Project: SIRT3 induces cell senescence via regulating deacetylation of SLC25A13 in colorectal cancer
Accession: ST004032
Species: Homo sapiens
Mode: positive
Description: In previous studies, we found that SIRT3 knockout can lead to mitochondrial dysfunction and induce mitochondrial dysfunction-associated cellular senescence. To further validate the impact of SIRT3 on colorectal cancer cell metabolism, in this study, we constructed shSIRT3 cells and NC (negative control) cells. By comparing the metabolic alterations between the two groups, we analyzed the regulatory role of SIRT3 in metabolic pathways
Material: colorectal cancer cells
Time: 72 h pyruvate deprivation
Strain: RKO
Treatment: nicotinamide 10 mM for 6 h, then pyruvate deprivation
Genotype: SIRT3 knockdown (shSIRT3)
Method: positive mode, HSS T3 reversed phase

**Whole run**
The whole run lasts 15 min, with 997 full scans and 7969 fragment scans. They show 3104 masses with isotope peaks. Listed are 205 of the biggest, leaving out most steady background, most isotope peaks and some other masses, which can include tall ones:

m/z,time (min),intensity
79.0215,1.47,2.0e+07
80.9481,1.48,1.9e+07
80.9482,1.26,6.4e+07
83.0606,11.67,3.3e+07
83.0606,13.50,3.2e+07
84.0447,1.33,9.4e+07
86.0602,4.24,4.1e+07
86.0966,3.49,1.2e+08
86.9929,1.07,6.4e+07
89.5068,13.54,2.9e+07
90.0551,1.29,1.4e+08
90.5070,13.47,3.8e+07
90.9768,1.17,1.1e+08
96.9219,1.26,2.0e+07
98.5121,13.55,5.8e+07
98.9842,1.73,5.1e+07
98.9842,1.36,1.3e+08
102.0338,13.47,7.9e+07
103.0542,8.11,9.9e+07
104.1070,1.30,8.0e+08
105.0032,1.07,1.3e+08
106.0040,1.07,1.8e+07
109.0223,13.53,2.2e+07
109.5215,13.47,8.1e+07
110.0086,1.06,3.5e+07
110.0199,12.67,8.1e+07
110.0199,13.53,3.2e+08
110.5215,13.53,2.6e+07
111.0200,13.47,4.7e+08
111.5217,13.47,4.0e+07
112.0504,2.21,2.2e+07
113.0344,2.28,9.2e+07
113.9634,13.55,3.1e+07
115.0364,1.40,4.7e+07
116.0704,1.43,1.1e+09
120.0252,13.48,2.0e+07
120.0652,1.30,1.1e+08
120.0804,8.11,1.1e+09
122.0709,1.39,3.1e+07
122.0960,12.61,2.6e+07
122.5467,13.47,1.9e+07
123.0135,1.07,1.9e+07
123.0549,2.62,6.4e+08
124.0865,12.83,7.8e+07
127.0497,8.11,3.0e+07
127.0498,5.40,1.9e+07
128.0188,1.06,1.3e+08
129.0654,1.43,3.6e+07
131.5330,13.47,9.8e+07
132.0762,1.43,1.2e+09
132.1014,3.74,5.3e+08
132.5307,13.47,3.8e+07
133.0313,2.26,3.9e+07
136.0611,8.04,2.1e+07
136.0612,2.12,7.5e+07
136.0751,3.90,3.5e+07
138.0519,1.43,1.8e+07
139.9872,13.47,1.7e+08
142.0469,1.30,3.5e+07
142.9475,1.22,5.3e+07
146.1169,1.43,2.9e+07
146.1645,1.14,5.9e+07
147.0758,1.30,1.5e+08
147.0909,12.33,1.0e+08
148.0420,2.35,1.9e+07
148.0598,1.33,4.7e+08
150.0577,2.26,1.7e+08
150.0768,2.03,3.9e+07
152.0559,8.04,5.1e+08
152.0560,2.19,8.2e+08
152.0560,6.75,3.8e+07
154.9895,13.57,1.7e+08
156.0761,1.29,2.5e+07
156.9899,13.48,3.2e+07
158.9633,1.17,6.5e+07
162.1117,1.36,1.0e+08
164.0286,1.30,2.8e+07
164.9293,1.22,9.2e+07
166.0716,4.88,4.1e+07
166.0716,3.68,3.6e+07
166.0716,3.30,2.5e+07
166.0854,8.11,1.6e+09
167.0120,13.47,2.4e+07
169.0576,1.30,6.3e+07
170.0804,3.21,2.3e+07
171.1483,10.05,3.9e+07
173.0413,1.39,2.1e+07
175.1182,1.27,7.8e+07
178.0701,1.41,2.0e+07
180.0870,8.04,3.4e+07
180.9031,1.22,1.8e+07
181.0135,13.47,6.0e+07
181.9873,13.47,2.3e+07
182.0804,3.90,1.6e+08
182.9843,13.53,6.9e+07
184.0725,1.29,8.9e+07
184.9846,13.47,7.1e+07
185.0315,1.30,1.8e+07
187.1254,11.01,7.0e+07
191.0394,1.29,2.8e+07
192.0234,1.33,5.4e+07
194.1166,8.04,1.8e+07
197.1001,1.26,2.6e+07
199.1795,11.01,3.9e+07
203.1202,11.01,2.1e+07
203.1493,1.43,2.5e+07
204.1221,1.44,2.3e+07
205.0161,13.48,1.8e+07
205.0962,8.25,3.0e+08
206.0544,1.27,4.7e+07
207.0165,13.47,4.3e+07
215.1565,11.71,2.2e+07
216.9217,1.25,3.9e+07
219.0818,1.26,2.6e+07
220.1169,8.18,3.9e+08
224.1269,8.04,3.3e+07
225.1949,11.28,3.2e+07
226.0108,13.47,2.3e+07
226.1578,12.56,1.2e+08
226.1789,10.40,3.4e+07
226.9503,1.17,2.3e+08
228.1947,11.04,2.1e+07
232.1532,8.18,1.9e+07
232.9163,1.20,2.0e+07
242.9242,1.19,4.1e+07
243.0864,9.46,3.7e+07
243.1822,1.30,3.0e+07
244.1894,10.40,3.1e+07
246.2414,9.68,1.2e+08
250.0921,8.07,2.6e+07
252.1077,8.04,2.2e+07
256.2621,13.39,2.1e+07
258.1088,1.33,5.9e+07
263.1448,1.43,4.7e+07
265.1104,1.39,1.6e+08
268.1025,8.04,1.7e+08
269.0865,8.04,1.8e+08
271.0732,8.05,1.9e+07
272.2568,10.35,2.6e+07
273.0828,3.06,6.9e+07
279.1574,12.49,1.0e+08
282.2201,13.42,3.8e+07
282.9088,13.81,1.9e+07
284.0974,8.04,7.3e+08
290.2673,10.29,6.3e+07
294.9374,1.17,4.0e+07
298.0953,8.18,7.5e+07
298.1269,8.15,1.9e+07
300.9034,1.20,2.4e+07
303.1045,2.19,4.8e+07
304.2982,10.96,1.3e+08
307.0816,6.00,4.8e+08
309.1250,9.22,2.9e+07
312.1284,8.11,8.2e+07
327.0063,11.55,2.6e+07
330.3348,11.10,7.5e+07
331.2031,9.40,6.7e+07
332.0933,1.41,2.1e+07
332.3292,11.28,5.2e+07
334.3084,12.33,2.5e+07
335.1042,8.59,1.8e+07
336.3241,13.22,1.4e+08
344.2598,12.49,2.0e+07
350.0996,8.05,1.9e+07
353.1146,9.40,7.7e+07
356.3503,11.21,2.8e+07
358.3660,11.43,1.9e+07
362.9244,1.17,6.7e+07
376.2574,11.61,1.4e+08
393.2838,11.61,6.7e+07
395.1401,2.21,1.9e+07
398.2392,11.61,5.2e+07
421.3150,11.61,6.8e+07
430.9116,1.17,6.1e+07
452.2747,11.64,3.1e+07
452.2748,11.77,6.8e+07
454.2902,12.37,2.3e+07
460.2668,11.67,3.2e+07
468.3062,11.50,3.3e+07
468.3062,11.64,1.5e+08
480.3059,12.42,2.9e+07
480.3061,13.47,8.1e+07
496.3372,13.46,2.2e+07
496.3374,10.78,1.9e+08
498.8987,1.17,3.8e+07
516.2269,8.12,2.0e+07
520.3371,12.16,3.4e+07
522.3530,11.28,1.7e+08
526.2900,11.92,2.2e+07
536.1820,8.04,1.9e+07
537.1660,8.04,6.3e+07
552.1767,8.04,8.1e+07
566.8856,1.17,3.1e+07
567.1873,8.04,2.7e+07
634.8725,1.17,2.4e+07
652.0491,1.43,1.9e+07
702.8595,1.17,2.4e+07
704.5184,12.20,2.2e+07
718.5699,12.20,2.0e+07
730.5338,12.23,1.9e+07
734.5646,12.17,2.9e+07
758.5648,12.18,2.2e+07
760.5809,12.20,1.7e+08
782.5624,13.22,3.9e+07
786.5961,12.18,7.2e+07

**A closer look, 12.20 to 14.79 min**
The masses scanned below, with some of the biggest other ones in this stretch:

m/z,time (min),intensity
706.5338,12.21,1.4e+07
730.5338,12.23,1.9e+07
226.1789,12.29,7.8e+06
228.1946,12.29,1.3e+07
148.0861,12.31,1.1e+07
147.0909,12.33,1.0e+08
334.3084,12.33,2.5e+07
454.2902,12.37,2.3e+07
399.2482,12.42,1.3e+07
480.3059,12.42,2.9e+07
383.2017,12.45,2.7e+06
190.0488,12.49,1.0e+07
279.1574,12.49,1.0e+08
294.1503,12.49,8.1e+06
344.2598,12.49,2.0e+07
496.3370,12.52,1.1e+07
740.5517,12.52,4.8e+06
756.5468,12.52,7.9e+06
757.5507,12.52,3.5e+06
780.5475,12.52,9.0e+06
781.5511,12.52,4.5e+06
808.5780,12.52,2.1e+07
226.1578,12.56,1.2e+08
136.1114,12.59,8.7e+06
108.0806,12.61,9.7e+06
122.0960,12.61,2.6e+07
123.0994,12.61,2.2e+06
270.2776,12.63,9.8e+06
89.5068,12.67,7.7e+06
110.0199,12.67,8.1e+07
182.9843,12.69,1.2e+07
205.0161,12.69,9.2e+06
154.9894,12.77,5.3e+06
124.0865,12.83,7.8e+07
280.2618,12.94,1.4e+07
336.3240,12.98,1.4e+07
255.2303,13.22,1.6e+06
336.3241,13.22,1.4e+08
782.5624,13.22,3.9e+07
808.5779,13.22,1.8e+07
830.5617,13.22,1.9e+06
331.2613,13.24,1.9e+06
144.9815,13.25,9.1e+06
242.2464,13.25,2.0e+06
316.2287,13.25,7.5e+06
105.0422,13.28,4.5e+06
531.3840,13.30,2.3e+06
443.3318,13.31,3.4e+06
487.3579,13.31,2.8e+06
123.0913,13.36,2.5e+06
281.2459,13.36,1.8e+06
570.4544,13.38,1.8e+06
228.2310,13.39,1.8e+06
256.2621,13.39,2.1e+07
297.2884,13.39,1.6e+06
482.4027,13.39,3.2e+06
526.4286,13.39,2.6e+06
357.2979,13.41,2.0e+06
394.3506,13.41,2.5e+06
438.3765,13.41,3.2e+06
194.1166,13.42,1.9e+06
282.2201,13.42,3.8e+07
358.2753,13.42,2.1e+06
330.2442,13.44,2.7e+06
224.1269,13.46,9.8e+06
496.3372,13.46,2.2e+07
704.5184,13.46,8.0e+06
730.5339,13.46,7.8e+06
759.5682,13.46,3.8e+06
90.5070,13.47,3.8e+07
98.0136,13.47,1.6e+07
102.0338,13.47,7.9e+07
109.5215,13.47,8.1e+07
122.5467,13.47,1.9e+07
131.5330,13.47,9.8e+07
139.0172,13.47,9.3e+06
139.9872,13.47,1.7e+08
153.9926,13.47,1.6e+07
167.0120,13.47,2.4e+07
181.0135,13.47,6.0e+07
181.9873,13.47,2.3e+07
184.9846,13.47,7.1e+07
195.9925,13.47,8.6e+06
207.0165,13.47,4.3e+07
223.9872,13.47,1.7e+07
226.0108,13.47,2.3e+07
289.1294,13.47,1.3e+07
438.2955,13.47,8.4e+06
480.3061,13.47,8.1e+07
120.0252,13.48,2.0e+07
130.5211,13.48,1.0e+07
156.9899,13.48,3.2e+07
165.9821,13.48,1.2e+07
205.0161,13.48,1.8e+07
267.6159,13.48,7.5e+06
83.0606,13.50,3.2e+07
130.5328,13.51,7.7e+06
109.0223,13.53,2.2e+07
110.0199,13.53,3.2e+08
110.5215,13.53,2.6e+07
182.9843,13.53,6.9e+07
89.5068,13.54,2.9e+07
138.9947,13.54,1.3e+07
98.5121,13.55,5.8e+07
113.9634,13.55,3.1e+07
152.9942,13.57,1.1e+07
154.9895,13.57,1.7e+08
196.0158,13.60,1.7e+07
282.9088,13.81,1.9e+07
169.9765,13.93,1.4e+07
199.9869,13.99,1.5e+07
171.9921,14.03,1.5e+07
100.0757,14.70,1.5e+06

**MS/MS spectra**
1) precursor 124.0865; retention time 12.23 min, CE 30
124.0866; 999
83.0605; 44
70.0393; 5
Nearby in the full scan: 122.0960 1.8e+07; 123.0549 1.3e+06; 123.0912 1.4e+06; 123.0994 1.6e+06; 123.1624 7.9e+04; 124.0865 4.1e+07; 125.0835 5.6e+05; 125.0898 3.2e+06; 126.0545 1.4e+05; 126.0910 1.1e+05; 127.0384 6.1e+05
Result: Composition C6H10N3+; not identified further. A better scan would help confirm this.
Assigned peaks: 83.0605 = C4H7N2+ loss of C2H3N; 124.0866 = C6H10N3+ precursor

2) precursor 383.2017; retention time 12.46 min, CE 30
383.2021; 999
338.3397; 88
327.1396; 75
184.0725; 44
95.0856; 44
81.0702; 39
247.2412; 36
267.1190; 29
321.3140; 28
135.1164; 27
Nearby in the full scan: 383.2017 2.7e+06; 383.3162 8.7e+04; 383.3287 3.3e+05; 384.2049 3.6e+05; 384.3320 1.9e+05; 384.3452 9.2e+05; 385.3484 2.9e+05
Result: Losses from the precursor: C4H8 to 327.1396. Low-mass fragments fit 135.1164 C10H15+, 95.0856 C7H11+, 81.0702 C6H9+. No confident formula. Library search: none.

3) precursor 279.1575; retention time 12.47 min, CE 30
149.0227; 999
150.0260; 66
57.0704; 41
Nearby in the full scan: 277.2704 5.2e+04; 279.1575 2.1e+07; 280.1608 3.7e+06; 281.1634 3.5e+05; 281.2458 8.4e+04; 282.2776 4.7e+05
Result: Tentatively Dibutyl phthalate, CCCCOC(=O)c1ccccc1C(=O)OCCCC or a related isomer (C16H22O4, [M+H]+). Likely class: Benzene and substituted derivatives.
Assigned peaks: 57.0704 = C4H9+; 149.0227 = C8H5O3+

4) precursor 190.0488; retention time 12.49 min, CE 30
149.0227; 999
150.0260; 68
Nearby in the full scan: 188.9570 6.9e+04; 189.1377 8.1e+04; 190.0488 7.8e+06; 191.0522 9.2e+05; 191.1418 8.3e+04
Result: Tentative composition C10H8NO3+.
Assigned peaks: 149.0227 = C8H5O3+ loss of C2H3N

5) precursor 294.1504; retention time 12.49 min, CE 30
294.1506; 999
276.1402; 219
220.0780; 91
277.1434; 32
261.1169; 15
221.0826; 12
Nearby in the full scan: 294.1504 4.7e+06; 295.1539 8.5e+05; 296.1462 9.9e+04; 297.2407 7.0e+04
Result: Losses from the precursor: H2O to 276.1402. Tentative formulas, best first: C16H24NO2S+, score 0.71. Top candidate: [M+H]+ of C16H23NO2S. Under C16H24NO2S+: fragment formulas: 276.1402 C16H22NOS+, 220.0780 C12H14NOS+. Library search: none.

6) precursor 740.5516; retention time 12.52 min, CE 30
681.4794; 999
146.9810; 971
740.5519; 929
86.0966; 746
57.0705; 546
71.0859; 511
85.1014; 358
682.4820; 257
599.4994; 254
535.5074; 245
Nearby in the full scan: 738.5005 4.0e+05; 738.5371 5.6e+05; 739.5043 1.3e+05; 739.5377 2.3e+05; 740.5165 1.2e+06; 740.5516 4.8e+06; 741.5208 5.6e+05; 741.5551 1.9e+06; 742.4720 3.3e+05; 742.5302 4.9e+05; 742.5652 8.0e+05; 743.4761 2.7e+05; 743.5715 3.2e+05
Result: Likely the lipid PC O-32:1 (C40H80NO7P, [M+Na]+).
Assigned peaks: 57.0705 = C4H9+; 71.0859 = C5H11+; 85.1014 = C6H13+; 86.0966 = C5H12N+; 146.9810 = C2H5NaO4P+; 681.4794 = C37H71NaO7P+ loss of C3H9N; 740.5519 = C40H80NNaO7P+ precursor

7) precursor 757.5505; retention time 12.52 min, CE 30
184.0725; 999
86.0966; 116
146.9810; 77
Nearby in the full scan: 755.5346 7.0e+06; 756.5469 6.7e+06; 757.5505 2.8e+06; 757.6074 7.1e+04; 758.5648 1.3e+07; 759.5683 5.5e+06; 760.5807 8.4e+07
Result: Likely the lipid PC 34:3 (C42H78NO8P, [M+H]+). The selected precursor is its M+1 isotope peak.

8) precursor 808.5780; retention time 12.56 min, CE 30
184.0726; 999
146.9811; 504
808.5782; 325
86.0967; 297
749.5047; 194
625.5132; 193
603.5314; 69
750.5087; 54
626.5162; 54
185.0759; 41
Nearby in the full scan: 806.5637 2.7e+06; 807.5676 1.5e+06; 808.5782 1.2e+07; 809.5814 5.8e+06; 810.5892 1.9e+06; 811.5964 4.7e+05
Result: Tentative composition C44H84NNaO8P+. Likely class: Glycerophospholipids.
Assigned peaks: 86.0967 = C5H12N+; 146.9811 = C2H5NaO4P+; 603.5314 = C37H72NaO4+; 808.5782 = C44H84NNaO8P+ precursor

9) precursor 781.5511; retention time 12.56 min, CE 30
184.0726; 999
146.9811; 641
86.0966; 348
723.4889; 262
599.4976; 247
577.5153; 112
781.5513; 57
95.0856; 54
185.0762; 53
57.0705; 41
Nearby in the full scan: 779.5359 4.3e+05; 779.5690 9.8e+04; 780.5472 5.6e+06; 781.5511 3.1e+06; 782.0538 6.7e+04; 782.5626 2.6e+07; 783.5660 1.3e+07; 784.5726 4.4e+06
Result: Likely the lipid PC 36:5 (C44H78NO8P, [M+H]+). The selected precursor is its M+1 isotope peak.

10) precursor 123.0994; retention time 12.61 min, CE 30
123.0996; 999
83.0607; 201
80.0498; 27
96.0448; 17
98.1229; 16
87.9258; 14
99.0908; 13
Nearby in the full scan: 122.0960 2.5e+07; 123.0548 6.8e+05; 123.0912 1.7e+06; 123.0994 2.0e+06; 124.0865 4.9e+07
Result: Tentative composition C8H12N+. The selected precursor is its M+1 isotope peak. The spectrum may be mixed.

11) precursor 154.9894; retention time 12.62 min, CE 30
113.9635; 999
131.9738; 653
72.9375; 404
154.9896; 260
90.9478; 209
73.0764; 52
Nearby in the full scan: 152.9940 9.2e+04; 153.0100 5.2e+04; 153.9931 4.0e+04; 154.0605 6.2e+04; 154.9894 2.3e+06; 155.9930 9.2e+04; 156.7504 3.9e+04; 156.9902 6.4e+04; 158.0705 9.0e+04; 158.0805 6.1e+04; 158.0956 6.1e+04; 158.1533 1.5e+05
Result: Reads as inorganic or metal-containing ion.

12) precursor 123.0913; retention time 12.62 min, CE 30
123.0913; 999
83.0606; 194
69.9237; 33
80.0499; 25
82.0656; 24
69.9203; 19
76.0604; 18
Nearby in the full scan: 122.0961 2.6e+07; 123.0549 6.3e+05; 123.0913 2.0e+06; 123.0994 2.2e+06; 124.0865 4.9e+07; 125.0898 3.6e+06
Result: Low-mass fragments fit 83.0606 C4H7N2+, 82.0656 C5H8N+, 80.0499 C5H6N+. Tentative formulas, best first: C7H11N2+, score 0.48. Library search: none. The spectrum may be mixed.

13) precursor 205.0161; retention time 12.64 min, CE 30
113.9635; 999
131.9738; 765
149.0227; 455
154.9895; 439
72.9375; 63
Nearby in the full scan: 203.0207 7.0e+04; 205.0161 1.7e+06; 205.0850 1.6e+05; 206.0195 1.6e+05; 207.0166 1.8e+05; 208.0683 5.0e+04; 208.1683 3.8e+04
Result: Reads as inorganic or metal-containing ion.

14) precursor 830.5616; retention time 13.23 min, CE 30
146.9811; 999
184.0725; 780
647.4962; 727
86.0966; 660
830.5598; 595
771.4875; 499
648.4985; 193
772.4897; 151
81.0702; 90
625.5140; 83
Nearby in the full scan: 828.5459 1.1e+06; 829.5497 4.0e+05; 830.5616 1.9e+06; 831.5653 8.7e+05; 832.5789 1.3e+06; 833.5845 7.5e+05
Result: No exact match. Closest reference: PC 36:4 ([M+Na]+ 804.5514), shifted by +26.0157 (+C2H2). 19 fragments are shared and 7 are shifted. Ion C46H82NNaO8P+, neutral C46H82NO8P. The scaffold is a hypothesis.
Assigned peaks: 81.0702 = C6H9+; 86.0966 = C5H12N+; 146.9811 = C2H5NaO4P+; 830.5598 = C46H82NNaO8P+ precursor

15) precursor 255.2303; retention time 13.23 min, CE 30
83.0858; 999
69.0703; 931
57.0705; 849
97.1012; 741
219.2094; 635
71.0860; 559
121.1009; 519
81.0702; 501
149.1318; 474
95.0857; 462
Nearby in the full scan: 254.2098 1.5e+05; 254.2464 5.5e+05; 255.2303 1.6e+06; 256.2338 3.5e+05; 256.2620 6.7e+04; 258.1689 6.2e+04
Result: Composition C16H31O2+; not identified further. Likely class: Fatty Acyls.
Assigned peaks: 57.0705 = C4H9+; 69.0703 = C5H9+; 71.0860 = C5H11+; 81.0702 = C6H9+; 83.0858 = C6H11+; 95.0857 = C7H11+; 97.1012 = C7H13+; 121.1009 = C9H13+

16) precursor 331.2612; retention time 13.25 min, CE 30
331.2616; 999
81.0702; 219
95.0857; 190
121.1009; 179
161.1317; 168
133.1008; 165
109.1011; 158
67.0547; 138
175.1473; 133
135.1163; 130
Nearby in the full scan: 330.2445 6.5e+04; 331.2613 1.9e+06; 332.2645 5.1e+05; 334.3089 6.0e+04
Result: A weak lead: FA 22:4;O, C22H36O3, [M+H-H2O]+.
Assigned peaks: 67.0547 = C5H7+; 81.0702 = C6H9+; 95.0857 = C7H11+; 109.1011 = C8H13+; 121.1009 = C9H13+; 133.1008 = C10H13+; 135.1163 = C10H15+; 161.1317 = C12H17+; 175.1473 = C13H19+; 331.2616 = C22H35O2+ precursor

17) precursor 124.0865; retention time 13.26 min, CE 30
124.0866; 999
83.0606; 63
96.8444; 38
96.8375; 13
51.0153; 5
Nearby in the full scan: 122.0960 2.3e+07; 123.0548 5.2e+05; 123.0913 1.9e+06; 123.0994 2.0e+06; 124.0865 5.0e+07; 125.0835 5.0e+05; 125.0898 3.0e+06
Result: Composition C6H10N3+; not identified further. A better scan would help confirm this.
Assigned peaks: 83.0606 = C4H7N2+ loss of C2H3N; 124.0866 = C6H10N3+ precursor

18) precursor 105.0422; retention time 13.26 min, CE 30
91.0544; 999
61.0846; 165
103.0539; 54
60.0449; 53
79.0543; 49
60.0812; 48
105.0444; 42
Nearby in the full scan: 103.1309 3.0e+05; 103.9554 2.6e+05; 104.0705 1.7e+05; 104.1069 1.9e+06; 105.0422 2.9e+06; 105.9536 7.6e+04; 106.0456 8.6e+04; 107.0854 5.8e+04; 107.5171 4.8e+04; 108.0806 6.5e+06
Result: Tentative composition C4H6N2Na+. Another ion of the same compound would help confirm this.

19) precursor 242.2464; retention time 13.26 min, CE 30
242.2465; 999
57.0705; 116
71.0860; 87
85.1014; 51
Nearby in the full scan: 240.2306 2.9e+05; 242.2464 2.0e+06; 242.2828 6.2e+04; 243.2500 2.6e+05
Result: Composition C15H32NO+; not identified further.
Assigned peaks: 57.0705 = C4H9+; 71.0860 = C5H11+; 85.1014 = C6H13+; 242.2465 = C15H32NO+ precursor

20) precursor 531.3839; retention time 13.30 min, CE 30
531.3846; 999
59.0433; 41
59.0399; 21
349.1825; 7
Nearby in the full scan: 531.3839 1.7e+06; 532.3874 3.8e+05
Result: Composition C27H56NaO8+; not identified further. Another ion of the same compound would help confirm this.

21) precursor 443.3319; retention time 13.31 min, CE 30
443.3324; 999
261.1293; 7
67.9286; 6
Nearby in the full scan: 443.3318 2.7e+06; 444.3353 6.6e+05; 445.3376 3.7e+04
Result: Composition C23H48NaO6+; not identified further. Another ion of the same compound would help confirm this.

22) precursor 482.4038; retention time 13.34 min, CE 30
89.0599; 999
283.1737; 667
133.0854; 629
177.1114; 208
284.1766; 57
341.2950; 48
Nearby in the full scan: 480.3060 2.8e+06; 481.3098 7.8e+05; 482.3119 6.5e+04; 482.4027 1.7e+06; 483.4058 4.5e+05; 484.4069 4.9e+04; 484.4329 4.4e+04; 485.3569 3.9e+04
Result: Likely formula C25H52O7 ([M+NH4]+, ion C25H56NO7+). Likely class: Organooxygen compounds.
Assigned peaks: 283.1737 = C12H27O7+
Candidates for C25H52O7 [M+NH4]+, with the chance of each: CCCCCCCCCCCCCOCCOCCOCCOCCOCCOCCO: 27%; CCCCCCCCCCCC(C)OCCOCCOCCOCCOCCOCCO (in silico): 8%; not listed: 65%

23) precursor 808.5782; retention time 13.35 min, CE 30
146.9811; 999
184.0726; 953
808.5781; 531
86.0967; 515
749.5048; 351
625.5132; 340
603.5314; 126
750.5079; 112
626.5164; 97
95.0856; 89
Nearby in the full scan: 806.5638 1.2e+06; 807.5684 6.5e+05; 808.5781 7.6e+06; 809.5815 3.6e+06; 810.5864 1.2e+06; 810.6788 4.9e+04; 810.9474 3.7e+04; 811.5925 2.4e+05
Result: Elutes with scan 14, and together they fit one molecule, C46H82NO8P, as [M+Na]+ there and [M+H]+ here. From this scan alone: Tentative composition C44H84NNaO8P+. Likely class: Glycerophospholipids.
Assigned peaks: 86.0967 = C5H12N+; 95.0856 = C7H11+; 146.9811 = C2H5NaO4P+; 603.5314 = C37H72NaO4+; 808.5781 = C44H84NNaO8P+ precursor

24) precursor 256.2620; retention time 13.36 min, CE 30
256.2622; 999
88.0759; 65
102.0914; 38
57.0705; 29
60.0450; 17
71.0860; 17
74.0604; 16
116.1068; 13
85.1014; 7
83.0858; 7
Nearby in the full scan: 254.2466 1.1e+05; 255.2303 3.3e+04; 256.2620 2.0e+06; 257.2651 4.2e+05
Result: [M+H]+ of Palmitamide (C16H33NO); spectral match. CCCCCCCCCCCCCCCC(N)=O The spectrum does not place double bonds or branches. Belongs to Lipids and lipid-like molecules / Fatty Acyls.
Assigned peaks: 57.0705 = C4H9+; 71.0860 = C5H11+; 74.0604 = C3H8NO+; 83.0858 = C6H11+; 85.1014 = C6H13+; 88.0759 = C4H10NO+; 102.0914 = C5H12NO+; 116.1068 = C6H14NO+; 256.2622 = C16H34NO+ precursor

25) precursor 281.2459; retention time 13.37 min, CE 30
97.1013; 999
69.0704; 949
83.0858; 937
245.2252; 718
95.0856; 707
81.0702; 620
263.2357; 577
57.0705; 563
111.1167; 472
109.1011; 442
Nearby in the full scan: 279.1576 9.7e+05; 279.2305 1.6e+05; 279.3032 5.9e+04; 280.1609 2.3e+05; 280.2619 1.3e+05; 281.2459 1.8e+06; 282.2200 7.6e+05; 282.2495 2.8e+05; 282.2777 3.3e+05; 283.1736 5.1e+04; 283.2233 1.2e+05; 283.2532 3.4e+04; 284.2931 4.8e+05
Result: Composition C18H33O2+; not identified further. Likely class: Fatty Acyls.
Assigned peaks: 57.0705 = C4H9+; 69.0704 = C5H9+; 81.0702 = C6H9+; 83.0858 = C6H11+; 95.0856 = C7H11+; 97.1013 = C7H13+; 109.1011 = C8H13+; 111.1167 = C8H15+; 245.2252 = C18H29+ loss of 2 H2O; 263.2357 = C18H31O+ loss of H2O

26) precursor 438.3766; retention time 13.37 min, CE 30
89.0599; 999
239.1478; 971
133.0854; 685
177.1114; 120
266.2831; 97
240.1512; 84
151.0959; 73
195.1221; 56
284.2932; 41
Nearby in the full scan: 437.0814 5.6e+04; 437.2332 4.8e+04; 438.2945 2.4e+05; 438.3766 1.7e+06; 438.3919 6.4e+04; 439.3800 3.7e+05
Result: Likely formula C23H48O6 ([M+NH4]+, ion C23H52NO6+). Likely class: Organooxygen compounds.
Assigned peaks: 151.0959 = C6H15O4+; 195.1221 = C8H19O5+; 239.1478 = C10H23O6+
Candidates for C23H48O6 [M+NH4]+, with the chance of each: 2-[2-[2-[2-(2-tridecoxyethoxy)ethoxy]ethoxy]ethoxy]ethanol, CCCCCCCCCCCCCOCCOCCOCCOCCOCCO: 20%; CCCCCCCCCCCC(C)OCCOCCOCCOCCOCCO (in silico): 11%; not listed: 69%

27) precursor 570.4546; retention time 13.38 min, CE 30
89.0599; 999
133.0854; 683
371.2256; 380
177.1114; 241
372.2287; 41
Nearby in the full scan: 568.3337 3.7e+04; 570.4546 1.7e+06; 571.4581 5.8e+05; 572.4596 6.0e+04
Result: Likely formula C29H60O9 ([M+NH4]+, ion C29H64NO9+). Likely class: Organooxygen compounds.
Assigned peaks: 89.0599 = C4H9O2+; 133.0854 = C6H13O3+; 177.1114 = C8H17O4+; 371.2256 = C16H35O9+
Candidates for C29H60O9 [M+NH4]+, with the chance of each: CCCCCCCCCCCC(C)OCCOCCOCCOCCOCCOCCOCCOCCO: 26%; CCCCCCCCCCCCCOCCOCCOCCOCCOCCOCCOCCOCCO: 14%; CCCCCCCCCCC(CC)OCCOCCOCCOCCOCCOCCOCCOCCO (in silico): 4%; CCCCCCC(CCCCCC)OCCOCCOCCOCCOCCOCCOCCOCCO (in silico): 3%; not listed: 53%

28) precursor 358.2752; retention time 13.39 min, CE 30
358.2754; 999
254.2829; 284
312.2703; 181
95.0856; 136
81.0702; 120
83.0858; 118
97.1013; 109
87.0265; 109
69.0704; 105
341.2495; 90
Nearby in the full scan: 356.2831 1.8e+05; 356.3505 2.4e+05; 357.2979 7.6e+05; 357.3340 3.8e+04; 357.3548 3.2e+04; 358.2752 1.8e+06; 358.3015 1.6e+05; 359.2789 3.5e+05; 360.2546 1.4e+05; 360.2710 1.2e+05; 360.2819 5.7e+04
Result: Likely formula C20H39NO2S ([M+H]+, ion C20H40NO2S+). Likely class: Carboxylic acids and derivatives.
Assigned peaks: 69.0704 = C5H9+; 81.0702 = C6H9+; 83.0858 = C6H11+; 87.0265 = C4H7S+; 95.0856 = C7H11+; 97.1013 = C7H13+; 254.2829 = C17H36N+; 312.2703 = C19H38NS+ loss of CH2O2; 341.2495 = C20H37O2S+ loss of NH3; 358.2754 = C20H40NO2S+ precursor
Candidates for C20H39NO2S [M+H]+, with the chance of each: CCCCCCCCCCCCCCCCC1NC(C(=O)O)CS1 (in silico): 23%; not listed: 77%

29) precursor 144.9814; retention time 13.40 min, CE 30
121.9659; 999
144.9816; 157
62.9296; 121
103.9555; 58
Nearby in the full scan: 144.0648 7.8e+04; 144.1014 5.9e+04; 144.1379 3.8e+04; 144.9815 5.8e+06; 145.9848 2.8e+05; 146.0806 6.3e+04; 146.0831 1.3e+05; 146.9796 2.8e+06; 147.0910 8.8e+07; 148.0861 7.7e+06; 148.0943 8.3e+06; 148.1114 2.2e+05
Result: Reads as inorganic or metal-containing ion.

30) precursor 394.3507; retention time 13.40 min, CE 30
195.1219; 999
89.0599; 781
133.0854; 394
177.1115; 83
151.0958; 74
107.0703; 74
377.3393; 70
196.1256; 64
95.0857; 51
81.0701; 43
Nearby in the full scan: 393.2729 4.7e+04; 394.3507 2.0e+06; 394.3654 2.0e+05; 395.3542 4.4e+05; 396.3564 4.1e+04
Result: Likely formula C21H44O5 ([M+NH4]+, ion C21H48NO5+). Likely class: Organooxygen compounds.
Assigned peaks: 81.0701 = C6H9+; 95.0857 = C7H11+; 107.0703 = C4H11O3+; 151.0958 = C6H15O4+; 195.1219 = C8H19O5+
Candidates for C21H44O5 [M+NH4]+, with the chance of each: 2-[2-[2-(2-tridecoxyethoxy)ethoxy]ethoxy]ethanol, CCCCCCCCCCCCCOCCOCCOCCOCCO: 13%; 2-[2-[2-(2-tridecan-7-yloxyethoxy)ethoxy]ethoxy]ethanol, CCCCCCC(CCCCCC)OCCOCCOCCOCCO: 6%; CCCCCCCCCCCC(C)OCCOCCOCCOCCO (in silico): 4%; not listed: 77%

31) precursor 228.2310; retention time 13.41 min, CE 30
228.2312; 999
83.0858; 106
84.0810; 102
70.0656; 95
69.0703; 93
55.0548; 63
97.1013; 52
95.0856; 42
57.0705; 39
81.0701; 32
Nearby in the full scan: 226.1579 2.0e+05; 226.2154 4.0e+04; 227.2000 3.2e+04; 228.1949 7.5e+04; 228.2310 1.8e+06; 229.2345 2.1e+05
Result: Likely formula C14H29NO ([M+H]+, ion C14H30NO+).
Assigned peaks: 55.0548 = C4H7+; 57.0705 = C4H9+; 69.0703 = C5H9+; 70.0656 = C4H8N+; 81.0701 = C6H9+; 83.0858 = C6H11+; 84.0810 = C5H10N+; 95.0856 = C7H11+; 97.1013 = C7H13+; 228.2312 = C14H30NO+ precursor

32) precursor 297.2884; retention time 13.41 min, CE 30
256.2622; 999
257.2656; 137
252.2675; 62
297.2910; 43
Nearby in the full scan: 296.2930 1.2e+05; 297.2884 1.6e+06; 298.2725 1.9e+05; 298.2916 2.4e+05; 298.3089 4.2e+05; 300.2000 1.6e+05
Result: Tentative composition C18H37N2O+.
Assigned peaks: 252.2675 = C17H34N+ loss of CH3NO; 256.2622 = C16H34NO+ loss of C2H3N; 297.2910 = C18H37N2O+ precursor

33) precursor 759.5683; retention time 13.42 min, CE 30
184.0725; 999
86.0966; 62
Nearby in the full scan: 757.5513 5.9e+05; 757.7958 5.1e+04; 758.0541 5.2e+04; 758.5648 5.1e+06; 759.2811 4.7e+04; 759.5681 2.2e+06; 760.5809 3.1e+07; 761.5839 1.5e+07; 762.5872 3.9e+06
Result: A weak lead: PC 34:2, C42H80NO8P, [M+H]+. The selected precursor is its M+1 isotope peak.

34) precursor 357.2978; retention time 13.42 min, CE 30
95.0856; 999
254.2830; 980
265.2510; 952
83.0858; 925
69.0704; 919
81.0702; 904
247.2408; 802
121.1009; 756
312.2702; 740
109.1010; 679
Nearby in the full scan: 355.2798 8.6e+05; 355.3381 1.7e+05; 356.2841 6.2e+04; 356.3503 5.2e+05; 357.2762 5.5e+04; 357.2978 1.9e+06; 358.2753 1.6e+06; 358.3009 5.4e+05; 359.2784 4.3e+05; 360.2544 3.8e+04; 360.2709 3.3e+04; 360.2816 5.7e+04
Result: Low-mass fragments fit 121.1009 C9H13+, 109.1010 C8H13+, 95.0856 C7H11+, 83.0858 C6H11+, 81.0702 C6H9+, 69.0704 C5H9+. No confident formula. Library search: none.

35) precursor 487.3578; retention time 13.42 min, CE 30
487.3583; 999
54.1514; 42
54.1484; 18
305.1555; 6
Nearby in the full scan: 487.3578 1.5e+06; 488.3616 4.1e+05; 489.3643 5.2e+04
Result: Tentative composition C25H52NaO7+. Another ion of the same compound would help confirm this.

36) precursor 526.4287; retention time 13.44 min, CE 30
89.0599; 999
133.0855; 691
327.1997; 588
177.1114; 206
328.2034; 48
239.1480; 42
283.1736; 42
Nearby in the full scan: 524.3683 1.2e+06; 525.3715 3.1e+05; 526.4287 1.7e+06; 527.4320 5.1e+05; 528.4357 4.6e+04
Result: Likely formula C27H56O8 ([M+NH4]+, ion C27H60NO8+). Likely class: Organooxygen compounds.
Assigned peaks: 239.1480 = C10H23O6+; 327.1997 = C14H31O8+
Candidates for C27H56O8 [M+NH4]+, with the chance of each: CCCCCCCCCCCCCOCCOCCOCCOCCOCCOCCOCCO: 19%; CCCCCCCCCCCC(C)OCCOCCOCCOCCOCCOCCOCCO (in silico): 10%; not listed: 71%

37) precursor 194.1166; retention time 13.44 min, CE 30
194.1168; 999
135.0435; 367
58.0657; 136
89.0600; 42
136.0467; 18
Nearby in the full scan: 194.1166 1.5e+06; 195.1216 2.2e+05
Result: Tentatively (4-carboxyphenyl)methyl-trimethylazanium, C[N+](C)(C)Cc1ccc(C(=O)O)cc1 or a related isomer (C11H16NO2, [M]+).
Assigned peaks: 58.0657 = C3H8N+; 135.0435 = C8H7O2+ loss of C3H9N; 194.1168 = C11H16NO2+ precursor
Candidates for C11H16NO2 [M]+, with the chance of each: (4-carboxyphenyl)methyl-trimethylazanium, C[N+](C)(C)Cc1ccc(C(=O)O)cc1: 35%; (3-carboxyphenyl)methyl-trimethylazanium, C[N+](C)(C)Cc1cccc(C(=O)O)c1: 6%; not listed: 59%

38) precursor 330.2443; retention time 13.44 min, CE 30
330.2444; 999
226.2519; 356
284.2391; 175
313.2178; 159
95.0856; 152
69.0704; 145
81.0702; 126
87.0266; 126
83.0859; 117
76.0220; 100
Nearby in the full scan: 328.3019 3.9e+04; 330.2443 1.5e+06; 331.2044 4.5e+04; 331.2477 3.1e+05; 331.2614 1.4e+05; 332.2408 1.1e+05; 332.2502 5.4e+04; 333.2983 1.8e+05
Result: Likely formula C18H35NO2S ([M+H]+, ion C18H36NO2S+). Likely class: Carboxylic acids and derivatives.
Assigned peaks: 69.0704 = C5H9+; 76.0220 = C2H6NS+; 81.0702 = C6H9+; 83.0859 = C6H11+; 87.0266 = C4H7S+; 95.0856 = C7H11+; 226.2519 = C15H32N+; 330.2444 = C18H36NO2S+ precursor
Candidates for C18H35NO2S [M+H]+, with the chance of each: CCCCCCCCCCCCCCC1NC(C(=O)O)CS1 (in silico): 21%; not listed: 79%

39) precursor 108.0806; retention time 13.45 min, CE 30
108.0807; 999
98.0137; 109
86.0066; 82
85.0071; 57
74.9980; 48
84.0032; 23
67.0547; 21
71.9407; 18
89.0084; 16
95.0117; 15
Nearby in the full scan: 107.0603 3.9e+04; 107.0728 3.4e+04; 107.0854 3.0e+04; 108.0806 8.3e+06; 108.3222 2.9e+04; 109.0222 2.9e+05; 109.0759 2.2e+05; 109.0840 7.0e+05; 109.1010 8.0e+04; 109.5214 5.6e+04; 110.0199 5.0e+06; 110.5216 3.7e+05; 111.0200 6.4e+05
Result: Composition C7H10N+; not identified further. A better scan would help confirm this.

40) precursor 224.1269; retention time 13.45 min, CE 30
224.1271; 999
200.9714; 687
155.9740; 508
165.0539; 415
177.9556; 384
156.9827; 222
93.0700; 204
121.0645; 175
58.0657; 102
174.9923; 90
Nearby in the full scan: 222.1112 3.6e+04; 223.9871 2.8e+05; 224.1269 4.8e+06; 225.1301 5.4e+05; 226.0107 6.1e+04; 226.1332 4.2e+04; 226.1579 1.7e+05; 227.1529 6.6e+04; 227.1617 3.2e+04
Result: Composition C12H18NO3+; not identified further. A better scan would help confirm this.

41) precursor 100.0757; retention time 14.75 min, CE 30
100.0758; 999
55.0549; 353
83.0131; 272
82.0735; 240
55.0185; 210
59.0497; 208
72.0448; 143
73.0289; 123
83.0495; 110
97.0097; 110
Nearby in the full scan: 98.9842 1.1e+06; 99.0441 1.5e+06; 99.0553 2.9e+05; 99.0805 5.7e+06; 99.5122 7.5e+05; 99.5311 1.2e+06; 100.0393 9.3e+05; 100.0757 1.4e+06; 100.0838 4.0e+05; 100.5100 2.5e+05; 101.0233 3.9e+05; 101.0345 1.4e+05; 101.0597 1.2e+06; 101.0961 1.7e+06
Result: Composition C5H10NO+; not identified further.
Assigned peaks: 55.0185 = C3H3O+ loss of C2H7N; 55.0549 = C4H7+ loss of CH3NO; 59.0497 = C3H7O+ loss of C2H3N; 72.0448 = C3H6NO+ loss of C2H4; 83.0495 = C5H7O+ loss of NH3; 100.0758 = C5H10NO+ precursor

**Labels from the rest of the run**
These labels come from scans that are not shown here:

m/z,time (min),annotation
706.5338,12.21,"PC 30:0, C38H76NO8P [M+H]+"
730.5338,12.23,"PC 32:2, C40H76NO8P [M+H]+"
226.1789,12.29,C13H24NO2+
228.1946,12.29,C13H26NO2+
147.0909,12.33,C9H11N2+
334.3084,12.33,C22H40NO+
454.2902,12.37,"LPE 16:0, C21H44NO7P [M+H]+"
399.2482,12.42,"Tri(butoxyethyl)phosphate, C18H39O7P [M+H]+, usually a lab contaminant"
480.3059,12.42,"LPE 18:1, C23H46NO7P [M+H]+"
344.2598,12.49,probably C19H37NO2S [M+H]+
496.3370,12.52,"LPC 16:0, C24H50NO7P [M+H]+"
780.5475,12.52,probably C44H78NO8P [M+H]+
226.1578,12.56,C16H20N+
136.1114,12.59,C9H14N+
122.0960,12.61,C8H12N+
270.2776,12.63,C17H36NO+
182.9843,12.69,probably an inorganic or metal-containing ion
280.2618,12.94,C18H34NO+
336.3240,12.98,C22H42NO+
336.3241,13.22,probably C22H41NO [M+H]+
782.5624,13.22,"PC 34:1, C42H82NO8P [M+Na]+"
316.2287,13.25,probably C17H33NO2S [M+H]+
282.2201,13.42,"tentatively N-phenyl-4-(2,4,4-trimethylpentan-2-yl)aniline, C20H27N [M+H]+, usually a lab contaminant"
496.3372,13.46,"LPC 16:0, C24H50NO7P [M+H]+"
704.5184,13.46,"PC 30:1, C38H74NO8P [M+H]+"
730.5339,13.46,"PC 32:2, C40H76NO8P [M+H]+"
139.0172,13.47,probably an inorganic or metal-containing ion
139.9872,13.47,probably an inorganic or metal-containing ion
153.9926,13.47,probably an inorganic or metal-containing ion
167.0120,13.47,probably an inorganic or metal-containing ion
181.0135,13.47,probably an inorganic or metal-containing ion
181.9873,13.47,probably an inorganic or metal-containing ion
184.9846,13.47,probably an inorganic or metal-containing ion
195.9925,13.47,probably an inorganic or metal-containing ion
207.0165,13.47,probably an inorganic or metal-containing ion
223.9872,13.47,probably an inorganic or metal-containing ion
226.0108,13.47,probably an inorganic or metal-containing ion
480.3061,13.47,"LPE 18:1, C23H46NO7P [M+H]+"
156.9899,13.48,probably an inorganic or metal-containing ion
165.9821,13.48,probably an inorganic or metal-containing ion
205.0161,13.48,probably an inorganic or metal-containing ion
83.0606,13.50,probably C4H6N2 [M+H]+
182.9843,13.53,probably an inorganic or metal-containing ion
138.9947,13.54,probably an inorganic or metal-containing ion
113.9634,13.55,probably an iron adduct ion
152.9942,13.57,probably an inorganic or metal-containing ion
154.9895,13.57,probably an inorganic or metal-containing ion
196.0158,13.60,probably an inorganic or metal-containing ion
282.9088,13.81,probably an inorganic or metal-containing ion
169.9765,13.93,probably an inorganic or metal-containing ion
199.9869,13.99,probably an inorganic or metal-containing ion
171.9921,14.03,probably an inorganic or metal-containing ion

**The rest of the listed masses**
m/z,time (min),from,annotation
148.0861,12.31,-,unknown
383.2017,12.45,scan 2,unknown
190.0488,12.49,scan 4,tentatively C10H8NO3+
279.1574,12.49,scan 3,"tentatively Dibutyl phthalate or an isomer, C16H22O4 [M+H]+, usually a lab contaminant"
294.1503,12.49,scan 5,unknown
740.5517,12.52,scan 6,"likely PC O-32:1, C40H80NO7P [M+Na]+"
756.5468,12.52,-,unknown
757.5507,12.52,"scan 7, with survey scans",probably an isotope peak of 756.5468
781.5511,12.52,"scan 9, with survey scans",probably an isotope peak of 780.5475
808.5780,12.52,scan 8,tentatively C44H84NNaO8P+
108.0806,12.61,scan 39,probably C7H10N+
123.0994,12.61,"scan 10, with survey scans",probably an isotope peak of 122.0960
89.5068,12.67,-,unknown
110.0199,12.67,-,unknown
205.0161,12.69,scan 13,probably an inorganic or metal-containing ion
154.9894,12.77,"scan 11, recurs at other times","probably an inorganic or metal-containing ion (perhaps background, or a peak's tail)"
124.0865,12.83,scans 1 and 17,probably C6H10N3+
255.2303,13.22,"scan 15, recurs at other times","C16H31O2+ (perhaps background, or a peak's tail)"
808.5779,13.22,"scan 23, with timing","tentatively C44H84NNaO8P+, though it may just be [M+H]+ of the molecule that gives 830.5617 (C46H82NO8P)"
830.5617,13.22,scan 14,probably C46H82NO8P [M+Na]+
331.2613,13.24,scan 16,"tentatively FA 22:4;O, C22H36O3 [M+H-H2O]+"
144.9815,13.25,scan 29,probably an inorganic or metal-containing ion
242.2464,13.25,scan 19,C15H32NO+
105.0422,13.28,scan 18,tentatively C4H6N2Na+
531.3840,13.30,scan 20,"probably C27H56NaO8+, in a PEG-type series, so probably a contaminant"
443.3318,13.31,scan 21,"probably C23H48NaO6+, in a PEG-type series, so probably a contaminant"
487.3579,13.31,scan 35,"tentatively C25H52NaO7+, in a PEG-type series, so probably a contaminant"
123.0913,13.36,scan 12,unknown
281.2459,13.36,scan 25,C18H33O2+
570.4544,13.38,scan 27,"probably C29H60O9 [M+NH4]+, in a PEG-type series, so probably a contaminant"
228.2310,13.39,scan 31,probably C14H29NO [M+H]+
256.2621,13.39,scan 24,"putatively Palmitamide or an isomer, C16H33NO [M+H]+, usually a lab contaminant"
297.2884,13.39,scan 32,tentatively C18H37N2O+
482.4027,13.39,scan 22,"probably C25H52O7 [M+NH4]+, in a PEG-type series, so probably a contaminant"
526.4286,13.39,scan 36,"probably C27H56O8 [M+NH4]+, in a PEG-type series, so probably a contaminant"
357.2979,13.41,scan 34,unknown
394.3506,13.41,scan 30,"probably C21H44O5 [M+NH4]+, in a PEG-type series, so probably a contaminant"
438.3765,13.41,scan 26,"probably C23H48O6 [M+NH4]+, in a PEG-type series, so probably a contaminant"
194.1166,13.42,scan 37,"tentatively (4-carboxyphenyl)methyl-trimethylazanium or an isomer, C11H16NO2 [M]+, usually a lab contaminant"
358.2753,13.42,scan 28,probably C20H39NO2S [M+H]+
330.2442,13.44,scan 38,probably C18H35NO2S [M+H]+
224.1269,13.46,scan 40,probably C12H18NO3+
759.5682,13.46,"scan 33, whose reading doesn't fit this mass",unknown
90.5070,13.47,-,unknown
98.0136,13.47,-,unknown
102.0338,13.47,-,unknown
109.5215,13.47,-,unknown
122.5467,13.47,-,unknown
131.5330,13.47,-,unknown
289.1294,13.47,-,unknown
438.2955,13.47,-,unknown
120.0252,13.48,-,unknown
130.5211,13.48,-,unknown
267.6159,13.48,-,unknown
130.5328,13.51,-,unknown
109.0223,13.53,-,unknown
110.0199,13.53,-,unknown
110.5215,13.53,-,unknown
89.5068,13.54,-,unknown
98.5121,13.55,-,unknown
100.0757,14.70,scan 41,C5H10NO+